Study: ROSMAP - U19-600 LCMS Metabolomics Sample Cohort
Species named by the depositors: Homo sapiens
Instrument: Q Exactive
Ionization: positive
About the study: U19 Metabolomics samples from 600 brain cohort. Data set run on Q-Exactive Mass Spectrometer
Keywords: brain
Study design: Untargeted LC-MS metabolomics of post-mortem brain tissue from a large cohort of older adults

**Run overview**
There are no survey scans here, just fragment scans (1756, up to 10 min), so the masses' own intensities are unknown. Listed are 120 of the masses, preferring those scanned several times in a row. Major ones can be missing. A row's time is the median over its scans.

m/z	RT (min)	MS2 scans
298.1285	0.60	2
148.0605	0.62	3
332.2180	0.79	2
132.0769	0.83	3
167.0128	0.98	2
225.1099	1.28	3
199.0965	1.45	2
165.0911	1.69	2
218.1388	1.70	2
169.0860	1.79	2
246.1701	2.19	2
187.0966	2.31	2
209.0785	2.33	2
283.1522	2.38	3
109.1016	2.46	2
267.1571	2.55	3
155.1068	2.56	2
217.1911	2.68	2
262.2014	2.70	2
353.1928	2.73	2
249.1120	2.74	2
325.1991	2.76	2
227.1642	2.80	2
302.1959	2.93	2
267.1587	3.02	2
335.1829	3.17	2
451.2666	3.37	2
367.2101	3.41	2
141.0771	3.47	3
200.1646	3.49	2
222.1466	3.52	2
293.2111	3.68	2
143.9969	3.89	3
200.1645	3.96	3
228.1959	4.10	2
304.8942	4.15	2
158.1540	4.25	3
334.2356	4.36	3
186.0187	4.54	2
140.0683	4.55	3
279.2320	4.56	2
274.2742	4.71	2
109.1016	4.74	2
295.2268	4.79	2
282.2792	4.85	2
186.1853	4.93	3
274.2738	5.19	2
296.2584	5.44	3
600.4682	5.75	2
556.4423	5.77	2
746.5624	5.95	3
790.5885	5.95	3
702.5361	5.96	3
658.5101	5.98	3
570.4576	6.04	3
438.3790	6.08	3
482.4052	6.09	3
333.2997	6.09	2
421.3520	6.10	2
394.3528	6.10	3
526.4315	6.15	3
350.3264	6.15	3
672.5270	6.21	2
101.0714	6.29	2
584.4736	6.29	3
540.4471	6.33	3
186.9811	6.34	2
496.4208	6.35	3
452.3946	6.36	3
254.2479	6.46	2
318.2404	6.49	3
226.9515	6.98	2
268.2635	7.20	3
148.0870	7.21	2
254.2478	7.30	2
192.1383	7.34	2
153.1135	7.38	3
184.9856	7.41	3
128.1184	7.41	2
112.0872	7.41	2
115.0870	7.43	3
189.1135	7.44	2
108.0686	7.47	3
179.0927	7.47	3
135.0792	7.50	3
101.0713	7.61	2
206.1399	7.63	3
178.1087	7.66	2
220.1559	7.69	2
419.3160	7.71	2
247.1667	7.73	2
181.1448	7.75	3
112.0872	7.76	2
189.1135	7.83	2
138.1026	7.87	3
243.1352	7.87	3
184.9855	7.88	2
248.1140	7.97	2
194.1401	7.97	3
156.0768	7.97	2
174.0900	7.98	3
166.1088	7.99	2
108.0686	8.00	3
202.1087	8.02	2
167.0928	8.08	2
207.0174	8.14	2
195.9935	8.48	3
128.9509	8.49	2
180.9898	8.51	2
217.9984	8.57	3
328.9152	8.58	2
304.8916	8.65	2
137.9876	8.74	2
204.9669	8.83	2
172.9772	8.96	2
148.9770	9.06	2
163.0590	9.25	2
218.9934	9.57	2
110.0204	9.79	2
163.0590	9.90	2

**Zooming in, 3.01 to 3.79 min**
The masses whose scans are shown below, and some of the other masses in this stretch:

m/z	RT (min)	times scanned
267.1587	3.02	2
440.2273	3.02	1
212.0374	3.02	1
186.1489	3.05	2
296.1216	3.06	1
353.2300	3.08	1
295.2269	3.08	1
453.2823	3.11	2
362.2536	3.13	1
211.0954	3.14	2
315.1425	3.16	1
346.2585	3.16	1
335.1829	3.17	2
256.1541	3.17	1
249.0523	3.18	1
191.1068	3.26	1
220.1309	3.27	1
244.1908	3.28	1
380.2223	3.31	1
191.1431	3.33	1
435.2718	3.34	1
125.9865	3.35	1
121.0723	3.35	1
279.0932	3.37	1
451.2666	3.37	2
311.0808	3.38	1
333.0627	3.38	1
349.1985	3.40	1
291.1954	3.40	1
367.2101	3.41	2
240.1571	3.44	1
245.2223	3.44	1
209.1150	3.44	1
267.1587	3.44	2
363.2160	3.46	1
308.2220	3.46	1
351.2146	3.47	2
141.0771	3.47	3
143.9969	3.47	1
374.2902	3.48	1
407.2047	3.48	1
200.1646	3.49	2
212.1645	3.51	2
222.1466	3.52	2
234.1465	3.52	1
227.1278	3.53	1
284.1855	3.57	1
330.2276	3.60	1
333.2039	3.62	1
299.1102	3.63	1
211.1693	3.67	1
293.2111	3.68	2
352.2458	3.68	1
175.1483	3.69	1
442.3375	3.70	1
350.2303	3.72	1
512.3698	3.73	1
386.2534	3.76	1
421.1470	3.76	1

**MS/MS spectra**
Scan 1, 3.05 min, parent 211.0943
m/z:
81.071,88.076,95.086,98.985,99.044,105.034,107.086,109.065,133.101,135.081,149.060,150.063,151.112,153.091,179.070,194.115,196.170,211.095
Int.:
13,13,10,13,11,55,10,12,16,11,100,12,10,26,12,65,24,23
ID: Best ion formula, uncertain: C9H16NaO4+. A better scan would help confirm this.

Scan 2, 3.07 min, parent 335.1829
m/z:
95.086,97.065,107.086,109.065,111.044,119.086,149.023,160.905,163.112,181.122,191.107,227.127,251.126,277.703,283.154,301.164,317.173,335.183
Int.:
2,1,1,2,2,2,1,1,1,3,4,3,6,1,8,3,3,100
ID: Losses from the precursor: H2O to 317.173. Peaks explained: 283.154 C15H23O5+, 251.126 C12H20NaO4+, 191.107 C12H15O2+, 181.122 C11H17O2+. C17H28NaO5+; most likely C17H28O5 as [M+Na]+. No structure assigned.
Chance of each structure for C17H28O5 [M+Na]+:
- Arteether, CCOC1OC2OC3(C)CCC4C(C)CCC(C1C)C24OO3, p=39%
- other, p=61%

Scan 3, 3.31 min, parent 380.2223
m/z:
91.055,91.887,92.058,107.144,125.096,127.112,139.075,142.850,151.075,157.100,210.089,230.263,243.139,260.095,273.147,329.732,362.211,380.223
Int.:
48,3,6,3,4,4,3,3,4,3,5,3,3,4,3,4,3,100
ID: Assigned product ions: 127.112 C8H15O+, 91.055 C7H7+. The ion is C24H30NO3+.

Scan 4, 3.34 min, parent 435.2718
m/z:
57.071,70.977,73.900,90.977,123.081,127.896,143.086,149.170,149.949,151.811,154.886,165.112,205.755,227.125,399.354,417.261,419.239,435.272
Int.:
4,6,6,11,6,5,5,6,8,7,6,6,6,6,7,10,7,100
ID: Best ion formula, uncertain: C23H40NaO6+. This ion alone may not settle the call.

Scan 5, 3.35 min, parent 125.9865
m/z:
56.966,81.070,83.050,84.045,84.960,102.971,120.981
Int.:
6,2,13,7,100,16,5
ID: Probably not a sample metabolite as such: calcium adduct ion, CaC3H4NO2+.

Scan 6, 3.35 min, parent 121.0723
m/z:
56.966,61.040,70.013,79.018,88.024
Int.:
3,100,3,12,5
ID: Best ion formula, uncertain: C2H9N4O2+.

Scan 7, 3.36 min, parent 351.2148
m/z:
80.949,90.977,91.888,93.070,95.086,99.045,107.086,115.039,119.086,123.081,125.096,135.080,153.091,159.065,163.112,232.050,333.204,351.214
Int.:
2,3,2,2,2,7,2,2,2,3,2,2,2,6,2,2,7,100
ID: Losses from the precursor: H2O to 333.204. Best ion formula, uncertain: C18H32NaO5+. This ion alone may not settle the call.

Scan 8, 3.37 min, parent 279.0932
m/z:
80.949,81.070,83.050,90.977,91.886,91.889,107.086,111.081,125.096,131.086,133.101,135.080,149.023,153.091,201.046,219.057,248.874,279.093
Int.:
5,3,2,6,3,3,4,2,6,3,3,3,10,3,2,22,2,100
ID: Losses from the precursor: C6H6 to 201.046. The ion is C18H16OP+. A better scan would help confirm this.

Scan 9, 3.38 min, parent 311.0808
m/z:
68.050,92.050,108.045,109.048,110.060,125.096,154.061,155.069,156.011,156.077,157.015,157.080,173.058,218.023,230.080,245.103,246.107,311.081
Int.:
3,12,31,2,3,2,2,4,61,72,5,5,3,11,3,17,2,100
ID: Fragments: 156.077 C6H10N3O2+, 156.011 C6H6NO2S+, 108.045 C6H6NO+. [M+H]+ of C12H14N4O4S, probably Sulfadimethoxine, COc1cc(NS(=O)(=O)c2ccc(N)cc2)nc(OC)n1. Class: Benzene and substituted derivatives.
Chance of each structure for C12H14N4O4S [M+H]+:
- Sulfadimethoxine, COc1cc(NS(=O)(=O)c2ccc(N)cc2)nc(OC)n1, p=79%
- sulphamoprine, COc1cc(OC)nc(NS(=O)(=O)c2ccc(N)cc2)n1, p=9%
- Sulfadoxine, COc1ncnc(NS(=O)(=O)c2ccc(N)cc2)c1OC, p=5%
- other, p=7%

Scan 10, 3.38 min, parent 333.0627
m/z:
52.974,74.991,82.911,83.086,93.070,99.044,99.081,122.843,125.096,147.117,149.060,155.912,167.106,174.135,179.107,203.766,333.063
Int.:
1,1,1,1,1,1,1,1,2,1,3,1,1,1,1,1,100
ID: Appears at about the same time as scan 9, and together they fit one molecule, C12H14N4O4S, as [M+H]+ there and [M+Na]+ here. [M+Na]+ of C12H14N4O4S, probably Sulfadimethoxine, COc1cc(NS(=O)(=O)c2ccc(N)cc2)nc(OC)n1. Class: Benzene and substituted derivatives. This ion alone may not settle the call.

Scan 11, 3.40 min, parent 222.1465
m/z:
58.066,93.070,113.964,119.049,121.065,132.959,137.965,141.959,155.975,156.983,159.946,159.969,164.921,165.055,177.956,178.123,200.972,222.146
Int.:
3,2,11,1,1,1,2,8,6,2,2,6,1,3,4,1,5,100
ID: The ion is C11H21NNaO2+. This ion alone may not settle the call.

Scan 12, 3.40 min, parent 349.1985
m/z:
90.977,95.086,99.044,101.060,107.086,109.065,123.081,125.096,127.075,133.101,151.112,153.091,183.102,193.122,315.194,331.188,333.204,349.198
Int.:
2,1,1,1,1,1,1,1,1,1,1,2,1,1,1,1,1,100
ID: Losses from the precursor: H2O to 331.188. Best ion formula, uncertain: C18H30NaO5+. A better scan would help confirm this.

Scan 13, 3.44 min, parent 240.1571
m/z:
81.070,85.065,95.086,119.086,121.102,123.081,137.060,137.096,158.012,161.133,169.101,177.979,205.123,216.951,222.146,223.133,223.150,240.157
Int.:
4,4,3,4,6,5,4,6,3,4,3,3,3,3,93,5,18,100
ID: Losses from the precursor: H2O to 222.146. Formula: undetermined. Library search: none.

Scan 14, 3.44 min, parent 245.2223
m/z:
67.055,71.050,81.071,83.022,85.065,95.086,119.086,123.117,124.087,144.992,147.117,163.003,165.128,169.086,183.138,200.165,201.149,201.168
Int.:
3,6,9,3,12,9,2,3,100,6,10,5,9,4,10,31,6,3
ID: Losses from the precursor: C2H7N to 200.165. Small ions: 85.065 C5H9O+. Formula: undetermined. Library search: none.

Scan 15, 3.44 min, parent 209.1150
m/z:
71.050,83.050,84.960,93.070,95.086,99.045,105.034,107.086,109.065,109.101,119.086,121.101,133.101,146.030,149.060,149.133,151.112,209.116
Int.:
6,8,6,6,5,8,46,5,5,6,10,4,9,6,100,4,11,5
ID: Best ion formula, uncertain: C10H18NaO3+. The call may need more than this one scan. Some main peaks are unassigned, so the spectrum may be mixed.

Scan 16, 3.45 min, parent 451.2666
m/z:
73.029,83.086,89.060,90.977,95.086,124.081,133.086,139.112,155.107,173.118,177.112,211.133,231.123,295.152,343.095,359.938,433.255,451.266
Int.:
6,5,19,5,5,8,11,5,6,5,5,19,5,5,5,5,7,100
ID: Tentative formulas, best first: C23H40NaO7+, score 0.57. The first would be C23H40O7 as [M+Na]+. Assuming C23H40NaO7+: assigned product ions: 211.133 C12H19O3+, 133.086 C6H13O3+, 89.060 C4H9O2+. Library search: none.

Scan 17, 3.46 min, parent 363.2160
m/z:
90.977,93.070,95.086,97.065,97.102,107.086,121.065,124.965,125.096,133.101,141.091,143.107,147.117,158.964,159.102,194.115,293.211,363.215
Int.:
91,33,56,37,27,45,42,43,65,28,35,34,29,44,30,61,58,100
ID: Small ions: 125.096 C8H13O+, 121.065 C8H9O+, 107.086 C8H11+, 97.065 C6H9O+, 95.086 C7H11+. Formula: undetermined. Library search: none.

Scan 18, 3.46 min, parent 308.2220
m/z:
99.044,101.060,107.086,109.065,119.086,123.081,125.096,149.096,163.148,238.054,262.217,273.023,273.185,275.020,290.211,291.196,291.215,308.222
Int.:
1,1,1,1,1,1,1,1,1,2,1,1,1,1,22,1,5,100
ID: Losses from the precursor: H2O to 290.211. Fragment formulas: 262.217 C17H28NO+, 107.086 C8H11+, 99.044 C5H7O2+. The ion is C18H30NO3+.

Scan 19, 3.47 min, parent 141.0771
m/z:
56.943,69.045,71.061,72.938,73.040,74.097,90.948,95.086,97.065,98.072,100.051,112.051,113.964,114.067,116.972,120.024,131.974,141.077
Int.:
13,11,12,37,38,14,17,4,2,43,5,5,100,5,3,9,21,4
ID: Losses from the precursor: HNCO to 98.072. Assigned ions: 114.067 C4H8N3O+, 112.051 C4H6N3O+, 98.072 C4H8N3+, 73.040 C2H5N2O+, 71.061 C3H7N2+, 69.045 C3H5N2+. Best ion formula, uncertain: C5H9N4O+. Some main peaks are unassigned, so the spectrum may be mixed.

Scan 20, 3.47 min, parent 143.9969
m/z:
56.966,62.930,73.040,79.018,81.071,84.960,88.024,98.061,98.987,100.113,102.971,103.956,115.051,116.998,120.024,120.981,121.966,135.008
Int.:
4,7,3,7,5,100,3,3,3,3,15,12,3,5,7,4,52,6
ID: Reads as inorganic or metal-containing ion.

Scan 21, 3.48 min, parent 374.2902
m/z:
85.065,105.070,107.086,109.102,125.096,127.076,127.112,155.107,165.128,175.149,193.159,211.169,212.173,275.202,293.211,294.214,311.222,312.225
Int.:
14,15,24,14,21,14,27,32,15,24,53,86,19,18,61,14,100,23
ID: Best ion formula, uncertain: C20H40NO5+. A better scan would help confirm this.

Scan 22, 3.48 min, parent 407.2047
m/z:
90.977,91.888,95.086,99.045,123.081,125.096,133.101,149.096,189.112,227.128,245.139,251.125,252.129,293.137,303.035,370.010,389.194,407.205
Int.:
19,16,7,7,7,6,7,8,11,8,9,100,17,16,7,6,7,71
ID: C20H32NaO7+; most likely C20H32O7 as [M+Na]+. No structure assigned. A better scan would help confirm this.

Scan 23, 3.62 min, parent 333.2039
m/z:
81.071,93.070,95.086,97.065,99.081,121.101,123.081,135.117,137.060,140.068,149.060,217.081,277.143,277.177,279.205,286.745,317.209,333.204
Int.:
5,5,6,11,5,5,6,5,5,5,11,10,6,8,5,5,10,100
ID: The ion is C18H30NaO4+. This ion alone may not settle the call.

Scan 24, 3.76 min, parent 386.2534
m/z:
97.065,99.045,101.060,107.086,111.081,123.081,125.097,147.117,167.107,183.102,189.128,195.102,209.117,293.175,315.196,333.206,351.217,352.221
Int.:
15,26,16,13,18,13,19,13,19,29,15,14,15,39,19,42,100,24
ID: Assigned product ions: 351.217 C20H31O5+, 333.206 C20H29O4+, 315.196 C20H27O3+, 293.175 C17H25O4+, 183.102 C10H15O3+, 99.045 C5H7O2+. C20H36NO6+; most likely C20H32O6 as [M+NH4]+. No structure assigned.

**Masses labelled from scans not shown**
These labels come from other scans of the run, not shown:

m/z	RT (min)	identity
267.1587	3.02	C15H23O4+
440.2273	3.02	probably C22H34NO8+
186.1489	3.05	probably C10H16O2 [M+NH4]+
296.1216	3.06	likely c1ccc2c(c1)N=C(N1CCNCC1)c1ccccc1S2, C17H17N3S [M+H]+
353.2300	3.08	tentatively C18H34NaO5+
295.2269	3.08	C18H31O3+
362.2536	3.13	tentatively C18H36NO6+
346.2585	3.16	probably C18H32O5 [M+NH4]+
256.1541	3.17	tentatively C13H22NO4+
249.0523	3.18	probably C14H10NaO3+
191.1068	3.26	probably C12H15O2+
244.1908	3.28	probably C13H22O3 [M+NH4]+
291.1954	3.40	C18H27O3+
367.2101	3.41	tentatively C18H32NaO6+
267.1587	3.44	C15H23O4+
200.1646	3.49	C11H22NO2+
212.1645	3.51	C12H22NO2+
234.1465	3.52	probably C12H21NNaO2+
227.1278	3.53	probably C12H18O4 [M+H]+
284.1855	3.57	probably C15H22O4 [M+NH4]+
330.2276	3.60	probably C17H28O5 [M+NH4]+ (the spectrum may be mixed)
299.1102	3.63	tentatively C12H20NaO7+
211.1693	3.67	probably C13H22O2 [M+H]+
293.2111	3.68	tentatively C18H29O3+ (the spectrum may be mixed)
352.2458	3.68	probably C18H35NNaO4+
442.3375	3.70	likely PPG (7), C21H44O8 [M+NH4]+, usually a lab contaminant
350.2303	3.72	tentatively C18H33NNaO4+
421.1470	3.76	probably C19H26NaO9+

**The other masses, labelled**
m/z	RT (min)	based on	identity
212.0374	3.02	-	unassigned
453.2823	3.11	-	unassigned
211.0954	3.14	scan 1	tentatively C9H16NaO4+
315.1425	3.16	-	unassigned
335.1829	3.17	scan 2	probably C17H28O5 [M+Na]+
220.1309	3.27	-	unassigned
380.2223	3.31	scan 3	C24H30NO3+
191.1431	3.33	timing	probably [M+H-2H2O]+ of the molecule that gives 244.1908 (C13H22O3)
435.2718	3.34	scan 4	tentatively C23H40NaO6+
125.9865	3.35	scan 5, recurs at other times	probably a calcium adduct ion (perhaps background, or a peak's tail)
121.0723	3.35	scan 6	tentatively C2H9N4O2+
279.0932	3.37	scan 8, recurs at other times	probably C18H16OP+ (perhaps background, or a peak's tail)
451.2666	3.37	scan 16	unassigned
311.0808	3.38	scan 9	likely Sulfadimethoxine, C12H14N4O4S [M+H]+, often an added standard
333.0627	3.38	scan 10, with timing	probably [M+Na]+ of the molecule that gives 311.0808 (likely Sulfadimethoxine), often an added standard
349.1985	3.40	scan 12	tentatively C18H30NaO5+
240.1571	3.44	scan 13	unassigned
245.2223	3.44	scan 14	unassigned
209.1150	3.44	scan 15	tentatively C10H18NaO3+ (the spectrum may be mixed)
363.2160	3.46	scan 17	unassigned
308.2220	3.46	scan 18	probably C18H30NO3+
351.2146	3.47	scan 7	tentatively C18H32NaO5+
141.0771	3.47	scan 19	tentatively C5H9N4O+ (the spectrum may be mixed)
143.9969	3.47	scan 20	probably an inorganic or metal-containing ion
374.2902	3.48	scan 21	tentatively C20H40NO5+
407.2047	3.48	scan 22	probably C20H32O7 [M+Na]+
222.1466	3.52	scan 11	probably C11H21NNaO2+
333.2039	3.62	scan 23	probably C18H30NaO4+
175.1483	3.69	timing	probably [M+H-2H2O]+ of the molecule that gives 211.1693 (C13H22O2)
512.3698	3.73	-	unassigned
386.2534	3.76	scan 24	probably C20H32O6 [M+NH4]+

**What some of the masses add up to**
- At 3.28 min, 2 masses probably come from one molecule, C13H22O3: 244.1908 [M+NH4]+ and 191.1431 [M+H-2H2O]+.
- At 3.38 min, 2 masses probably come from one molecule, likely Sulfadimethoxine (C12H14N4O4S), often an added standard: 311.0808 [M+H]+ and 333.0627 [M+Na]+.
- At 3.67 min, 2 masses probably come from one molecule, C13H22O2: 211.1693 [M+H]+ and 175.1483 [M+H-2H2O]+.